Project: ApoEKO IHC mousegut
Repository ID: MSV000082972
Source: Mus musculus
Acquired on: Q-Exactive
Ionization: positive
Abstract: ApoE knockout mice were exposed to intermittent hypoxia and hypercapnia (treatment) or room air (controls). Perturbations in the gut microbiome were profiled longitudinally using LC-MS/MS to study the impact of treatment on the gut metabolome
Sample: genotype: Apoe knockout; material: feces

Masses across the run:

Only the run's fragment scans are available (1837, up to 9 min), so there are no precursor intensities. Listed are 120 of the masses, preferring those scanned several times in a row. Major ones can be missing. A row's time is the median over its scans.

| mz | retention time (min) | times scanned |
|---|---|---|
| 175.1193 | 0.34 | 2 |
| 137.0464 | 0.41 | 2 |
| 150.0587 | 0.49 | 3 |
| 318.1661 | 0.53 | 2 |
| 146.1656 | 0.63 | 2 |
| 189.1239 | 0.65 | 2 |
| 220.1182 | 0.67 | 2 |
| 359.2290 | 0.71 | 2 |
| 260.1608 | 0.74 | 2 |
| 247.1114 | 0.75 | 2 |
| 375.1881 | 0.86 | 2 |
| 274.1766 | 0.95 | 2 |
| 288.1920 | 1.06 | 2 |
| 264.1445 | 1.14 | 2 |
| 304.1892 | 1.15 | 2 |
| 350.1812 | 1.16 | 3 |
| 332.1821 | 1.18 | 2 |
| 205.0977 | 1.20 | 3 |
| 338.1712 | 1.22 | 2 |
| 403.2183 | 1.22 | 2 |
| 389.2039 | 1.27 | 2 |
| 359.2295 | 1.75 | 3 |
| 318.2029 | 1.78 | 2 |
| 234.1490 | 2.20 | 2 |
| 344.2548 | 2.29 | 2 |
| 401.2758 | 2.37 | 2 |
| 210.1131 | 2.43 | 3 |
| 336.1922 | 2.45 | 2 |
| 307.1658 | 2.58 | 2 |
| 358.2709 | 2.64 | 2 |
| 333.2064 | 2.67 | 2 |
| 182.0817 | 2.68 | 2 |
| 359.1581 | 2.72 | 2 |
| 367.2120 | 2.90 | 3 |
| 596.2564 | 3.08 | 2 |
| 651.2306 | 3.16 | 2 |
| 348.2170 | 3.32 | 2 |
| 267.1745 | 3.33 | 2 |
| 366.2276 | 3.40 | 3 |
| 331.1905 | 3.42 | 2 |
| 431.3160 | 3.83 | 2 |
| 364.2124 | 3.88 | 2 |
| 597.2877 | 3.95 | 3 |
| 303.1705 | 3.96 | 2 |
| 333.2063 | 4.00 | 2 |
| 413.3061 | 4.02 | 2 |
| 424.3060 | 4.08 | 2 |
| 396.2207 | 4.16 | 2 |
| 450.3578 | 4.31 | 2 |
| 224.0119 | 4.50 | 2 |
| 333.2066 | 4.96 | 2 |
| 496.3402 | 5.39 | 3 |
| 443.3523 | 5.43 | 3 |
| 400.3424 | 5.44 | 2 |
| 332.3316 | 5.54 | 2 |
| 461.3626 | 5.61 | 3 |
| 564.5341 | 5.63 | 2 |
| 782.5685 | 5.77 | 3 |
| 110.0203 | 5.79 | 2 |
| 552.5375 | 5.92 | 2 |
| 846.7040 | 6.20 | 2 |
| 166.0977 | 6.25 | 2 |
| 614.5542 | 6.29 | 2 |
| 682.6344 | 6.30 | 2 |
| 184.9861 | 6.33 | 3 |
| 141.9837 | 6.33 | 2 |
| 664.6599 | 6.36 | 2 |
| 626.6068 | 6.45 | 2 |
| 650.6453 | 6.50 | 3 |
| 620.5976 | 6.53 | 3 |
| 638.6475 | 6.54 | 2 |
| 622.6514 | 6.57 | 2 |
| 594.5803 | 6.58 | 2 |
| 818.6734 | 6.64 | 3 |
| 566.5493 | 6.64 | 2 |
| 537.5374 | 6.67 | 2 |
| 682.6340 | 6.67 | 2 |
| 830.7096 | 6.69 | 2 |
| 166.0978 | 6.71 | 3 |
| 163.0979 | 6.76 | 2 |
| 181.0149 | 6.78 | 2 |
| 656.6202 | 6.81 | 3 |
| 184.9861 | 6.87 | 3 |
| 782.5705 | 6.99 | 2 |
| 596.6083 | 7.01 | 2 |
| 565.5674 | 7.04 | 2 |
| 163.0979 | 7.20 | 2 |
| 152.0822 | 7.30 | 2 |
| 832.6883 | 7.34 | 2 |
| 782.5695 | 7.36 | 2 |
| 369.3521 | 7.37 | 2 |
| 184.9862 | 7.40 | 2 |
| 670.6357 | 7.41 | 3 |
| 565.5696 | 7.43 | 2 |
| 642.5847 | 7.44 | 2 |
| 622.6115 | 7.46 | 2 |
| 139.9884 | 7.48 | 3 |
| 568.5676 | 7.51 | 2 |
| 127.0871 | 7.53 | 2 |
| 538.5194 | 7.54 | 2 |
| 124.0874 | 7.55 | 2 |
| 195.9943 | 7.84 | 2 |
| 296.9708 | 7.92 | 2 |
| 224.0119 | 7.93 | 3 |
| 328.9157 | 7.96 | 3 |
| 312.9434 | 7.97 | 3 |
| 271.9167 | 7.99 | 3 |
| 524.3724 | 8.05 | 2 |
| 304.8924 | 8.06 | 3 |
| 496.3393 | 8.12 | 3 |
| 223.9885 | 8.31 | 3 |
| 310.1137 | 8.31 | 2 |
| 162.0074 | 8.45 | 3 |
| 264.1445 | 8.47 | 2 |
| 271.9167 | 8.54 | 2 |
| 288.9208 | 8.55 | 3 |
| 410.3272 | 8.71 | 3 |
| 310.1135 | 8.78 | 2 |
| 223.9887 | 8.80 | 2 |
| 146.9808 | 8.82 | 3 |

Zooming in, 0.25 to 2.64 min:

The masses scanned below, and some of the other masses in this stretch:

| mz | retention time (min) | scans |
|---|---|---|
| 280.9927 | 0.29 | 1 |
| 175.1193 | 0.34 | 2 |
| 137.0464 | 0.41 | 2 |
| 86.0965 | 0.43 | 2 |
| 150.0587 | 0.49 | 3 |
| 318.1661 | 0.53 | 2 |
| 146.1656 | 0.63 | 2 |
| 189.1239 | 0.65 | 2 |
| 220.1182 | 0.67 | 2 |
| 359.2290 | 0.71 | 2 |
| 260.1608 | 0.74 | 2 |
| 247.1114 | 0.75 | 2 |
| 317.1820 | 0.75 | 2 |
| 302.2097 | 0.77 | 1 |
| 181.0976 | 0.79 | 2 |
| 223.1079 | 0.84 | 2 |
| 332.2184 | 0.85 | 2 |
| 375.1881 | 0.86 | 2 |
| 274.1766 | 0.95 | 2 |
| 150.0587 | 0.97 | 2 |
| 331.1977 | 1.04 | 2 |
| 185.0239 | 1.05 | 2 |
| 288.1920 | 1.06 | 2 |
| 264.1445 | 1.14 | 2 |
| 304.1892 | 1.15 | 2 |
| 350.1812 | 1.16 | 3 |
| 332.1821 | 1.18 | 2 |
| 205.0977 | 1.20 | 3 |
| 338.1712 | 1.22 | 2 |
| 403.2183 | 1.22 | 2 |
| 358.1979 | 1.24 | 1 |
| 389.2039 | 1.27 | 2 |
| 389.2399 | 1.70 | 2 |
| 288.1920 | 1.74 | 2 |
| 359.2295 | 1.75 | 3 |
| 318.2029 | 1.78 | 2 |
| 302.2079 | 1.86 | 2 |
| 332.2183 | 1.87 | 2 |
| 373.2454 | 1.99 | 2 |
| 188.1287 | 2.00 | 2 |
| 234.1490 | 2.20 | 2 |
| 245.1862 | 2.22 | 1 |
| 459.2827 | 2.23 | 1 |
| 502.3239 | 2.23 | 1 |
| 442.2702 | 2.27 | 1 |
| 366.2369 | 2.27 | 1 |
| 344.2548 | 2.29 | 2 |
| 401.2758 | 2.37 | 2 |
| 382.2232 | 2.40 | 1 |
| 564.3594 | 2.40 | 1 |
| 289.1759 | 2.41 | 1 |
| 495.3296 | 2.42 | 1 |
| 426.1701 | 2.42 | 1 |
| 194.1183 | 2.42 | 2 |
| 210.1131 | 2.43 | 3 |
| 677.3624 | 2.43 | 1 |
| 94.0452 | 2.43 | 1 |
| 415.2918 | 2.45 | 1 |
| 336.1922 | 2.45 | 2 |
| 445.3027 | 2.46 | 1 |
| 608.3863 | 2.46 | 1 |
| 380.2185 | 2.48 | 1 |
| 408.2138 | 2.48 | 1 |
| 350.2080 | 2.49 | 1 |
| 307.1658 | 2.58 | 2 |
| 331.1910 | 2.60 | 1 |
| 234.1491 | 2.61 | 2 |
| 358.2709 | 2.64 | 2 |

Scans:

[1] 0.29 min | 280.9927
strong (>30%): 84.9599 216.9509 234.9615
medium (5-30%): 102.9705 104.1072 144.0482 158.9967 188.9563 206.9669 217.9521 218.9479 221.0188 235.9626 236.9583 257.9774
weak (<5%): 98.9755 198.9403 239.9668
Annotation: Reads as inorganic or metal-containing ion.

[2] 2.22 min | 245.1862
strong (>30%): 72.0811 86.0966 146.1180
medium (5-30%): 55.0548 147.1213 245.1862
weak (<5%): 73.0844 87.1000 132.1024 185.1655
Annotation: Likely formula C12H24N2O3 ([M+H]+, ion C12H25N2O3+). Class: Carboxylic acids and derivatives.
Peak assignments:
m/z 55.0548 C4H7+ (C8H18N2O3 lost)
m/z 72.0811 C4H10N+ (C8H15NO3 lost)
m/z 86.0966 C5H12N+ (C7H13NO3 lost)
m/z 146.1180 C7H16NO2+ (C5H9NO lost)
m/z 185.1655 C10H21N2O+ (C2H4O2 lost)
m/z 245.1862 C12H25N2O3+ (precursor)

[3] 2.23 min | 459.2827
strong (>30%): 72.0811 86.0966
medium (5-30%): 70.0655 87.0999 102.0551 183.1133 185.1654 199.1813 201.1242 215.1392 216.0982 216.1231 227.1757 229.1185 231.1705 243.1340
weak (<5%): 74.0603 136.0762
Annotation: Composition C21H39N4O7+; not identified further.
Peak assignments:
m/z 70.0655 C4H8N+
m/z 72.0811 C4H10N+
m/z 74.0603 C3H8NO+
m/z 86.0966 C5H12N+
m/z 102.0551 C4H8NO2+
m/z 136.0762 C8H10NO+
m/z 183.1133 C9H15N2O2+
m/z 185.1654 C10H21N2O+
m/z 199.1813 C11H23N2O+
m/z 201.1242 C9H17N2O3+
m/z 215.1392 C10H19N2O3+
m/z 216.0982 C8H14N3O4+
m/z 216.1231 C10H18NO4+
m/z 227.1757 C12H23N2O2+
m/z 229.1185 C10H17N2O4+
m/z 231.1705 C11H23N2O3+
m/z 243.1340 C11H19N2O4+

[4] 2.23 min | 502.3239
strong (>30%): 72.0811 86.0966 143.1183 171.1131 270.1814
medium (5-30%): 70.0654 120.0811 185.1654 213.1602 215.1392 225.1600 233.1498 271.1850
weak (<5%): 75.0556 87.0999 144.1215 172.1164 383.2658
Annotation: Likely formula C23H43N5O7 ([M+H]+, ion C23H44N5O7+).
Peak assignments:
m/z 70.0654 C4H8N+
m/z 72.0811 C4H10N+
m/z 75.0556 C2H7N2O+
m/z 86.0966 C5H12N+
m/z 120.0811 C8H10N+
m/z 143.1183 C7H15N2O+
m/z 171.1131 C8H15N2O2+
m/z 185.1654 C10H21N2O+
m/z 213.1602 C11H21N2O2+
m/z 215.1392 C10H19N2O3+
m/z 225.1600 C12H21N2O2+
m/z 233.1498 C10H21N2O4+
m/z 270.1814 C13H24N3O3+
m/z 383.2658 C19H35N4O4+ (C4H9NO3 lost)

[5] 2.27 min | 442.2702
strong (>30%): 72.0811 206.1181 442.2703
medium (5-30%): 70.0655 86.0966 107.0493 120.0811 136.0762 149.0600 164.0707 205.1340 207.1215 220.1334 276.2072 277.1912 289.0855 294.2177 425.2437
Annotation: Likely formula C25H35N3O4 ([M+H]+, ion C25H36N3O4+). Class: Phenols.
Peak assignments:
m/z 70.0655 C4H8N+
m/z 72.0811 C4H10N+
m/z 86.0966 C5H12N+
m/z 107.0493 C7H7O+
m/z 120.0811 C8H10N+
m/z 136.0762 C8H10NO+
m/z 149.0600 C9H9O2+
m/z 164.0707 C9H10NO2+
m/z 205.1340 C12H17N2O+
m/z 206.1181 C12H16NO2+
m/z 220.1334 C13H18NO2+
m/z 276.2072 C16H26N3O+ (C9H10O3 lost)
m/z 277.1912 C16H25N2O2+ (C9H11NO2 lost)
m/z 294.2177 C16H28N3O2+ (C9H8O2 lost)
m/z 425.2437 C25H33N2O4+ (NH3 lost)
m/z 442.2703 C25H36N3O4+ (precursor)
Structure candidates for C25H35N3O4 [M+H]+, most likely first:
NCCCCN(CCCNC(=O)CCc1ccc(O)cc1)C(=O)CCc1ccc(O)cc1 (in silico) 0.17
O=C(CCc1ccc(O)cc1)NCCCCNCCCNC(=O)CCc1ccc(O)cc1 (in silico) 0.03
not listed 0.80

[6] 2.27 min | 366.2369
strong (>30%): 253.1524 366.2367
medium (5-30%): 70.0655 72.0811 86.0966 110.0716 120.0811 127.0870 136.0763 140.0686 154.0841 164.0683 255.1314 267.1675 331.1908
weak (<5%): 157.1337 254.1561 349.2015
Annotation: Likely formula C17H33N3O4 ([M+Na]+, ion C17H33N3NaO4+).
Peak assignments:
m/z 70.0655 C4H8N+
m/z 72.0811 C4H10N+
m/z 86.0966 C5H12N+
m/z 110.0716 C5H8N3+
m/z 120.0811 C8H10N+
m/z 127.0870 C6H11N2O+
m/z 136.0763 C8H10NO+
m/z 140.0686 C5H11NNaO2+
m/z 154.0841 C6H13NNaO2+
m/z 157.1337 C8H17N2O+
m/z 164.0683 C7H11NNaO2+
m/z 253.1524 C11H22N2NaO3+ (C6H11NO lost)
m/z 255.1314 C10H20N2NaO4+ (C7H13N lost)
m/z 267.1675 C12H24N2NaO3+ (C5H9NO lost)
m/z 366.2367 C17H33N3NaO4+ (precursor)

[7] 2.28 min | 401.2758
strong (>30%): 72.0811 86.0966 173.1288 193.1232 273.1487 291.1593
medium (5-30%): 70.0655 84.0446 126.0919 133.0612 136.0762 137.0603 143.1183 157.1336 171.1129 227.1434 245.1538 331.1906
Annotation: Likely formula C19H36N4O5 ([M+H]+, ion C19H37N4O5+).
Peak assignments:
m/z 70.0655 C4H8N+
m/z 72.0811 C4H10N+
m/z 84.0446 C4H6NO+
m/z 86.0966 C5H12N+
m/z 126.0919 C7H12NO+
m/z 133.0612 C4H9N2O3+
m/z 136.0762 C8H10NO+
m/z 137.0603 C8H9O2+
m/z 143.1183 C7H15N2O+
m/z 157.1336 C8H17N2O+
m/z 171.1129 C8H15N2O2+
m/z 173.1288 C8H17N2O2+
m/z 193.1232 C12H17O2+
m/z 227.1434 C16H19O+
m/z 245.1538 C16H21O2+

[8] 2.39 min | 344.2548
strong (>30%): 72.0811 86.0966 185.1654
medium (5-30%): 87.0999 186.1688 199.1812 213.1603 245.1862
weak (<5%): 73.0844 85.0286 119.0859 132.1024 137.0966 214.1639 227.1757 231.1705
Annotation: Appears at about the same time as scan 6, and together they fit one molecule, C17H33N3O4, as [M+Na]+ there and [M+H]+ here. That would make the ion C17H34N3O4+.
Peak assignments:
m/z 72.0811 C4H10N+
m/z 86.0966 C5H12N+
m/z 185.1654 C10H21N2O+ (C7H13NO3 lost)
m/z 199.1812 C11H23N2O+ (C6H11NO3 lost)
m/z 213.1603 C11H21N2O2+ (C6H13NO2 lost)
m/z 245.1862 C12H25N2O3+ (C5H9NO lost)
Structure candidates for C17H33N3O4 [M+H]+, most likely first:
Val-Ile-Ile, CCC(C)C(NC(=O)C(NC(=O)C(N)C(C)C)C(C)CC)C(=O)O 0.06
Val-Ile-Leu, CCC(C)C(NC(=O)C(N)C(C)C)C(=O)NC(CC(C)C)C(=O)O 0.04
Val-Leu-Ile, CCC(C)C(NC(=O)C(CC(C)C)NC(=O)C(N)C(C)C)C(=O)O 0.03
not listed 0.87

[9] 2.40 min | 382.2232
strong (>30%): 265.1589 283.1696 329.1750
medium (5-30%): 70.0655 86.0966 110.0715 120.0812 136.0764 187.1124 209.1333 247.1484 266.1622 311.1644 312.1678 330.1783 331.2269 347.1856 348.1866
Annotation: Composition C20H32NO6+; not identified further.
Peak assignments:
m/z 187.1124 C13H15O+ (C7H17NO5 lost)
m/z 209.1333 C16H17+
m/z 247.1484 C19H19+
m/z 265.1589 C19H21O+
m/z 283.1696 C19H23O2+
m/z 311.1644 C20H23O3+
m/z 329.1750 C20H25O4+ (2 H2O + NH3 lost)
m/z 347.1856 C20H27O5+ (H2O + NH3 lost)

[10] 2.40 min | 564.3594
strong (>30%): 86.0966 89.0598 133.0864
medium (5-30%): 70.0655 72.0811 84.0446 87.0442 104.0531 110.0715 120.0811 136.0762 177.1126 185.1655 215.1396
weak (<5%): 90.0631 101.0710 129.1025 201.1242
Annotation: Composition C24H54NO13+; not identified further.
Peak assignments:
m/z 87.0442 C4H7O2+
m/z 89.0598 C4H9O2+
m/z 133.0864 C6H13O3+
m/z 177.1126 C8H17O4+

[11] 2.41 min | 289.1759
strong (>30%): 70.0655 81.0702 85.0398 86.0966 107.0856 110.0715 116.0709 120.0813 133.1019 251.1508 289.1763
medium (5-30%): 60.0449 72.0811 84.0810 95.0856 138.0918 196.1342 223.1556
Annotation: Tentative composition C13H25N2O5+. The call may need more than this one scan.
Peak assignments:
m/z 60.0449 C2H6NO+
m/z 70.0655 C4H8N+
m/z 72.0811 C4H10N+
m/z 81.0702 C6H9+
m/z 84.0810 C5H10N+
m/z 85.0398 C3H5N2O+
m/z 86.0966 C5H12N+
m/z 95.0856 C7H11+ (C6H14N2O5 lost)
m/z 107.0856 C8H11+ (C5H14N2O5 lost)
m/z 116.0709 C5H10NO2+ (C8H15NO3 lost)
m/z 120.0813 C8H10N+
m/z 133.1019 C10H13+
m/z 138.0918 C8H12NO+ (C5H13NO4 lost)
m/z 196.1342 C11H18NO2+ (C2H7NO3 lost)
m/z 289.1763 C13H25N2O5+ (precursor)

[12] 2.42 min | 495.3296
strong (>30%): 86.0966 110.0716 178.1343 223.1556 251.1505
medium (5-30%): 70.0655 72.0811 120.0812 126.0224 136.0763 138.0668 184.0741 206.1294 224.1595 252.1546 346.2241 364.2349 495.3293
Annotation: Likely formula C24H42N6O5 ([M+H]+, ion C24H43N6O5+).
Peak assignments:
m/z 70.0655 C4H8N+
m/z 72.0811 C4H10N+
m/z 86.0966 C5H12N+
m/z 110.0716 C5H8N3+
m/z 120.0812 C8H10N+
m/z 136.0763 C8H10NO+
m/z 138.0668 C6H8N3O+
m/z 178.1343 C10H16N3+
m/z 206.1294 C11H16N3O+
m/z 223.1556 C11H19N4O+
m/z 251.1505 C12H19N4O2+
m/z 346.2241 C18H28N5O2+ (C6H15NO3 lost)
m/z 364.2349 C18H30N5O3+ (C6H13NO2 lost)
m/z 495.3293 C24H43N6O5+ (precursor)

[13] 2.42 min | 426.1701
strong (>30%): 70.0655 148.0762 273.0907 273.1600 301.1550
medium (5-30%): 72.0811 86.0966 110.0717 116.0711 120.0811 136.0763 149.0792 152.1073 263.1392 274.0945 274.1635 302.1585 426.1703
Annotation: Formula candidates: C19H28N3O6S+ 0.70. If right, neutral C19H27N3O6S, [M+H]+. If C19H28N3O6S+: assigned product ions: 301.1550 C17H21N2O3+, 273.1600 C16H21N2O2+, 273.0907 C11H17N2O4S+, 263.1392 C14H19N2O3+, 152.1073 C9H14NO+, 148.0762 C9H10NO+, 136.0763 C8H10NO+, 120.0811 C8H10N+, 116.0711 C5H10NO2+, 110.0717 C5H8N3+, 86.0966 C5H12N+, 72.0811 C4H10N+, 70.0655 C4H8N+.

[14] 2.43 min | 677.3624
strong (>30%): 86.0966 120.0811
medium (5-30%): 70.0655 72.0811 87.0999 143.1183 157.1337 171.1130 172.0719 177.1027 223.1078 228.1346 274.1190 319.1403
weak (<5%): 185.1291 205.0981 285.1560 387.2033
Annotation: Small ions: 172.0719 C6H10N3O3+, 157.1337 C8H17N2O+, 143.1183 C7H15N2O+, 120.0811 C8H10N+, 86.0966 C5H12N+, 72.0811 C4H10N+, 70.0655 C4H8N+. Possible markers: 120.0811 (phenylalanine immonium), 86.0966 (leucine or isoleucine immonium).

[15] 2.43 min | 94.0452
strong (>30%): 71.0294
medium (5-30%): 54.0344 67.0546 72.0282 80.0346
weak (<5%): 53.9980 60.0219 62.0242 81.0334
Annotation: No annotation.

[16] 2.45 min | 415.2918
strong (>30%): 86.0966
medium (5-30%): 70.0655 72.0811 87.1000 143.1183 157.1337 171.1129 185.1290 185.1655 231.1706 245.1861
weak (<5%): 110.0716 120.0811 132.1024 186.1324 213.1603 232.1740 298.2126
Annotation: Likely formula C20H38N4O5 ([M+H]+, ion C20H39N4O5+). Class: Polypeptides.
Peak assignments:
m/z 70.0655 C4H8N+
m/z 72.0811 C4H10N+
m/z 86.0966 C5H12N+
m/z 143.1183 C7H15N2O+
m/z 157.1337 C8H17N2O+
m/z 171.1129 C8H15N2O2+
m/z 185.1290 C9H17N2O2+
m/z 185.1655 C10H21N2O+
m/z 231.1706 C11H23N2O3+ (C9H16N2O2 lost)
m/z 245.1861 C12H25N2O3+ (C8H14N2O2 lost)
Structure candidates for C20H38N4O5 [M+H]+, most likely first:
CCC(C)C(NC(=O)C(NC(=O)C(NC(=O)C(C)N)C(C)CC)C(C)C)C(=O)O (in silico) 0.07
CCC(C)C(NC(=O)C(C)N)C(=O)NC(C(=O)NC(CC(C)C)C(=O)O)C(C)C (in silico) 0.03
not listed 0.90

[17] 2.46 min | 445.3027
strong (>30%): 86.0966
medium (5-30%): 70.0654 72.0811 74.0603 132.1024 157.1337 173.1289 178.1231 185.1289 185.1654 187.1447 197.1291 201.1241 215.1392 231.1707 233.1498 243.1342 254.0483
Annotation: Likely formula C21H40N4O6 ([M+H]+, ion C21H41N4O6+).
Peak assignments:
m/z 70.0654 C4H8N+
m/z 72.0811 C4H10N+
m/z 74.0603 C3H8NO+
m/z 86.0966 C5H12N+
m/z 132.1024 C6H14NO2+
m/z 157.1337 C8H17N2O+
m/z 173.1289 C8H17N2O2+
m/z 178.1231 C11H16NO+
m/z 185.1289 C9H17N2O2+
m/z 185.1654 C10H21N2O+
m/z 187.1447 C9H19N2O2+
m/z 197.1291 C10H17N2O2+
m/z 201.1241 C9H17N2O3+
m/z 215.1392 C10H19N2O3+
m/z 231.1707 C11H23N2O3+
m/z 233.1498 C10H21N2O4+
m/z 243.1342 C11H19N2O4+

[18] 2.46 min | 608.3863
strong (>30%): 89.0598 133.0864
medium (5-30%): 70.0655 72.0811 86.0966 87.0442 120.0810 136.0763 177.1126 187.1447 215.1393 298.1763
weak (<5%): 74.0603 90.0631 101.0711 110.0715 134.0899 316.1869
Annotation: Composition C26H58NO14+; not identified further. Class: Organooxygen compounds.
Peak assignments:
m/z 87.0442 C4H7O2+
m/z 89.0598 C4H9O2+
m/z 133.0864 C6H13O3+
m/z 177.1126 C8H17O4+

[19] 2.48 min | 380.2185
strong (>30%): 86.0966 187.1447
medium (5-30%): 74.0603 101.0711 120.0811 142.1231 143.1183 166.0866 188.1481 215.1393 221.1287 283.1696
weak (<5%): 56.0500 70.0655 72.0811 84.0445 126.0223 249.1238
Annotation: Likely formula C19H29N3O5 ([M+H]+, ion C19H30N3O5+).
Peak assignments:
m/z 74.0603 C3H8NO+
m/z 84.0445 C4H6NO+
m/z 86.0966 C5H12N+
m/z 101.0711 C4H9N2O+
m/z 120.0811 C8H10N+
m/z 142.1231 C8H16NO+
m/z 143.1183 C7H15N2O+
m/z 166.0866 C9H12NO2+
m/z 187.1447 C9H19N2O2+ (C10H11NO3 lost)
m/z 215.1393 C10H19N2O3+ (C9H11NO2 lost)
m/z 221.1287 C12H17N2O2+ (C7H13NO3 lost)
Structure candidates for C19H29N3O5 [M+H]+, most likely first:
Thr-Ile-Phe, CCC(C)C(NC(=O)C(N)C(C)O)C(=O)NC(Cc1ccccc1)C(=O)O 0.44
Thr-Leu-Phe, CC(C)CC(NC(=O)C(N)C(C)O)C(=O)NC(Cc1ccccc1)C(=O)O 0.07
not listed 0.49

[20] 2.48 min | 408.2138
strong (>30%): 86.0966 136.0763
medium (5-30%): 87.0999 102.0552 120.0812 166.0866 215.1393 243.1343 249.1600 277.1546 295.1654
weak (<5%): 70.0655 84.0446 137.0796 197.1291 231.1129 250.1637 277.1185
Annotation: Likely formula C20H29N3O6 ([M+H]+, ion C20H30N3O6+). Class: Polypeptides.
Peak assignments:
m/z 70.0655 C4H8N+
m/z 84.0446 C4H6NO+
m/z 86.0966 C5H12N+
m/z 102.0552 C4H8NO2+
m/z 120.0812 C8H10N+
m/z 136.0763 C8H10NO+
m/z 166.0866 C9H12NO2+
m/z 197.1291 C10H17N2O2+
m/z 215.1393 C10H19N2O3+ (C10H11NO3 lost)
m/z 231.1129 C13H15N2O2+ (C7H15NO4 lost)
m/z 243.1343 C11H19N2O4+ (C9H11NO2 lost)
m/z 249.1600 C14H21N2O2+ (C6H9NO4 lost)
m/z 277.1185 C14H17N2O4+ (C6H13NO2 lost)
m/z 277.1546 C15H21N2O3+ (C5H9NO3 lost)
m/z 295.1654 C15H23N2O4+ (C5H7NO2 lost)
Structure candidates for C20H29N3O6 [M+H]+, most likely first:
Glu-Leu-Phe, CC(C)CC(NC(=O)C(N)CCC(=O)O)C(=O)NC(Cc1ccccc1)C(=O)O 0.08
Glu-Ile-Phe, CCC(C)C(NC(=O)C(N)CCC(=O)O)C(=O)NC(Cc1ccccc1)C(=O)O 0.03
not listed 0.89

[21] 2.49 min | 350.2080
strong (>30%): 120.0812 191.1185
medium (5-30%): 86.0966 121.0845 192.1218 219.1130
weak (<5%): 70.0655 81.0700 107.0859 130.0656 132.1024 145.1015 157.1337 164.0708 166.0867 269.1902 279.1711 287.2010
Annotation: Likely formula C18H27N3O4 ([M+H]+, ion C18H28N3O4+).
Peak assignments:
m/z 70.0655 C4H8N+
m/z 86.0966 C5H12N+
m/z 120.0812 C8H10N+
m/z 130.0656 C9H8N+
m/z 132.1024 C6H14NO2+
m/z 157.1337 C8H17N2O+ (C10H11NO3 lost)
m/z 191.1185 C11H15N2O+ (C7H13NO3 lost)
m/z 219.1130 C12H15N2O2+ (C6H13NO2 lost)
Structure candidates for C18H27N3O4 [M+H]+, most likely first:
Ala-Phe-Leu, CC(C)CC(NC(=O)C(Cc1ccccc1)NC(=O)C(C)N)C(=O)O 0.16
Ala-Phe-Ile, CCC(C)C(NC(=O)C(Cc1ccccc1)NC(=O)C(C)N)C(=O)O 0.12
not listed 0.72

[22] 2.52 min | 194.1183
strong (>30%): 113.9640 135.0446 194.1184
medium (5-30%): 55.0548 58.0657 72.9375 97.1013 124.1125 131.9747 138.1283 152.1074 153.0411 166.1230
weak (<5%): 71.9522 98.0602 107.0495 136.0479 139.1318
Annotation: Likely formula C11H15NO2 ([M+H]+, ion C11H16NO2+). This scan alone may not settle the call.
Peak assignments:
m/z 55.0548 C4H7+ (C7H9NO2 lost)
m/z 58.0657 C3H8N+ (C8H8O2 lost)
m/z 97.1013 C7H13+ (C4H3NO2 lost)
m/z 98.0602 C5H8NO+ (C6H8O lost)
m/z 107.0495 C7H7O+ (C4H9NO lost)
m/z 124.1125 C8H14N+ (C3H2O2 lost)
m/z 135.0446 C8H7O2+ (C3H9N lost)
m/z 138.1283 C9H16N+ (C2O2 lost)
m/z 152.1074 C9H14NO+ (C2H2O lost)
m/z 166.1230 C10H16NO+ (CO lost)
m/z 194.1184 C11H16NO2+ (precursor)

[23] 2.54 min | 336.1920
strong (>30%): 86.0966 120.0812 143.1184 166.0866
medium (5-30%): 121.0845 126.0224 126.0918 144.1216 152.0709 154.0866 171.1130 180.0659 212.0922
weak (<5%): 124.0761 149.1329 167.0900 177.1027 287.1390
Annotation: Tentatively Gly-Leu-Phe, CC(C)CC(NC(=O)CN)C(=O)NC(Cc1ccccc1)C(=O)O or a related isomer (C17H25N3O4, [M+H]+).
Peak assignments:
m/z 86.0966 C5H12N+
m/z 120.0812 C8H10N+
m/z 124.0761 C7H10NO+
m/z 126.0918 C7H12NO+
m/z 143.1184 C7H15N2O+ (C10H11NO3 lost)
m/z 152.0709 C8H10NO2+ (C9H16N2O2 lost)
m/z 154.0866 C8H12NO2+ (C9H14N2O2 lost)
m/z 166.0866 C9H12NO2+ (C8H14N2O2 lost)
m/z 171.1130 C8H15N2O2+ (C9H11NO2 lost)
m/z 177.1027 C10H13N2O+ (C7H13NO3 lost)
m/z 180.0659 C9H10NO3+ (C8H16N2O lost)
m/z 212.0922 C10H14NO4+ (C7H12N2 lost)
Structure candidates for C17H25N3O4 [M+H]+, most likely first:
Gly-Leu-Phe, CC(C)CC(NC(=O)CN)C(=O)NC(Cc1ccccc1)C(=O)O 0.12
Gly-Ile-Phe, CCC(C)C(NC(=O)CN)C(=O)NC(Cc1ccccc1)C(=O)O 0.04
not listed 0.84

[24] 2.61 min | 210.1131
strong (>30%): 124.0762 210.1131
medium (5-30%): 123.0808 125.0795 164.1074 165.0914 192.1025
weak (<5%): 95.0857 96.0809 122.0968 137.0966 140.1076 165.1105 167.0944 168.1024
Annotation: Likely formula C11H15NO3 ([M+H]+, ion C11H16NO3+).
Peak assignments:
m/z 95.0857 C7H11+ (C4H5NO3 lost)
m/z 96.0809 C6H10N+ (C5H6O3 lost)
m/z 123.0808 C8H11O+ (C3H5NO2 lost)
m/z 124.0762 C7H10NO+ (C4H6O2 lost)
m/z 164.1074 C10H14NO+ (CH2O2 lost)
m/z 165.0914 C10H13O2+ (CH3NO lost)
m/z 168.1024 C9H14NO2+ (C2H2O lost)
m/z 192.1025 C11H14NO2+ (H2O lost)
m/z 210.1131 C11H16NO3+ (precursor)

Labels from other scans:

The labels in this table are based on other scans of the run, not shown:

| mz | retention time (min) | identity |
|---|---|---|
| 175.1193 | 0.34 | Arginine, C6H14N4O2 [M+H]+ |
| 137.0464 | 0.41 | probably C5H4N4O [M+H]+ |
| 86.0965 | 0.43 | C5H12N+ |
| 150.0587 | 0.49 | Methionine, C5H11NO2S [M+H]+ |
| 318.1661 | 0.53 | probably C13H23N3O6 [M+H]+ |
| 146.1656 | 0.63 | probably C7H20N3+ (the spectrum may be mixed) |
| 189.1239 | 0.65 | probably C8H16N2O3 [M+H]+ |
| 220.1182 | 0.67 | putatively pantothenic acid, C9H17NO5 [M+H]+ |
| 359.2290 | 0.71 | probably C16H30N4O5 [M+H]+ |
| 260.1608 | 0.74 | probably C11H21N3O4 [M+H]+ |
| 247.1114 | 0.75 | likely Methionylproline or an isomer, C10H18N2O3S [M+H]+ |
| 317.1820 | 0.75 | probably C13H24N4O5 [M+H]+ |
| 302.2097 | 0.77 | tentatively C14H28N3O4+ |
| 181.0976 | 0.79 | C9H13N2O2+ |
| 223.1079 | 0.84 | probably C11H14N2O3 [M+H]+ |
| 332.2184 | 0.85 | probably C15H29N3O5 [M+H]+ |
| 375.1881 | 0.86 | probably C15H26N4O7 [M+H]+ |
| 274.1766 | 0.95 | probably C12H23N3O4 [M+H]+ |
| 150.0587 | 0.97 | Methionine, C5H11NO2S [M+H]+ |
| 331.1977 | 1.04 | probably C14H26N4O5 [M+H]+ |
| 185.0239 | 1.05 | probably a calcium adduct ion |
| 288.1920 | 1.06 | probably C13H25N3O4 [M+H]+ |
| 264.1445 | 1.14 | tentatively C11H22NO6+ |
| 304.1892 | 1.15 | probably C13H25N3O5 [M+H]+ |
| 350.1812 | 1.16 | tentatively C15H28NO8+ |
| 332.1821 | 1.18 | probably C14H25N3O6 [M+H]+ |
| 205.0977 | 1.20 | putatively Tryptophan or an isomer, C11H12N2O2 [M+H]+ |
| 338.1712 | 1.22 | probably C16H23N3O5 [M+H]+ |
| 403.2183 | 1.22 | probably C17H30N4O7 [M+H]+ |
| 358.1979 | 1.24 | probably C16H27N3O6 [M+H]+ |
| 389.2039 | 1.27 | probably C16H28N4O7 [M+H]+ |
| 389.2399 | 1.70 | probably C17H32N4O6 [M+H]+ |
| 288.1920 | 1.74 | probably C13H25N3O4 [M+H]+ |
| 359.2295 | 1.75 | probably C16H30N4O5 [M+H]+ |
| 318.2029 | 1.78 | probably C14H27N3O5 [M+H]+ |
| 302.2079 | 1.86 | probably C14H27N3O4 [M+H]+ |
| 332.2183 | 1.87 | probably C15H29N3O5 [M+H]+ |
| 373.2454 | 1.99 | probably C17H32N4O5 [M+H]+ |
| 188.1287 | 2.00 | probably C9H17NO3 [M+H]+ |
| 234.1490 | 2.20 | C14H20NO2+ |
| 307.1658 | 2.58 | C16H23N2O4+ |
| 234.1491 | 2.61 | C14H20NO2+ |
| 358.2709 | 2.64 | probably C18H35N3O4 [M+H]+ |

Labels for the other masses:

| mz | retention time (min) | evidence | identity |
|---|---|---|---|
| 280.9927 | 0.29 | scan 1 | probably an inorganic or metal-containing ion |
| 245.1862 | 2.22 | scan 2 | probably C12H24N2O3 [M+H]+ |
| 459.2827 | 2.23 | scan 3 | C21H39N4O7+ |
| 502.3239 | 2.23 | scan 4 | probably C23H43N5O7 [M+H]+ |
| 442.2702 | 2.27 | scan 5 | probably C25H35N3O4 [M+H]+ |
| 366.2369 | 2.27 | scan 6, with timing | probably [M+Na]+ of the molecule that gives 344.2548 (C17H33N3O4) |
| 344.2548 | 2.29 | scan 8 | probably C17H33N3O4 [M+H]+ |
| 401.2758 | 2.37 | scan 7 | probably C19H36N4O5 [M+H]+ |
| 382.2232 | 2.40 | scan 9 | C20H32NO6+ |
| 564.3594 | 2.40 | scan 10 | C24H54NO13+ |
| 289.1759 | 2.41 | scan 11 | tentatively C13H25N2O5+ |
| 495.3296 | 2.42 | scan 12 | probably C24H42N6O5 [M+H]+ |
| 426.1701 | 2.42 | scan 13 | unassigned |
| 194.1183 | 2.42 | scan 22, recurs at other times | probably C11H15NO2 [M+H]+ (perhaps background, or a peak's tail) |
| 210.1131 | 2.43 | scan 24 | probably C11H15NO3 [M+H]+ |
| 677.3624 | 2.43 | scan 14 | unassigned |
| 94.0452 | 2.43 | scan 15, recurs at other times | unassigned (perhaps background, or a peak's tail) |
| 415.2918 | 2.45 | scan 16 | probably C20H38N4O5 [M+H]+ |
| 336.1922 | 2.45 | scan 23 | tentatively Gly-Leu-Phe or an isomer, C17H25N3O4 [M+H]+ |
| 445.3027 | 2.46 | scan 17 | probably C21H40N4O6 [M+H]+ |
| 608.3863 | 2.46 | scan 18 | C26H58NO14+ |
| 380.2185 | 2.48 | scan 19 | probably C19H29N3O5 [M+H]+ |
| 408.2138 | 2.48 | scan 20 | probably C20H29N3O6 [M+H]+ |
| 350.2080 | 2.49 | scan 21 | probably C18H27N3O4 [M+H]+ |
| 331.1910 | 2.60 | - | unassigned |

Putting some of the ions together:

- At 2.29 min, 2 masses probably come from one molecule, C17H33N3O4: 344.2548 [M+H]+ and 366.2369 [M+Na]+.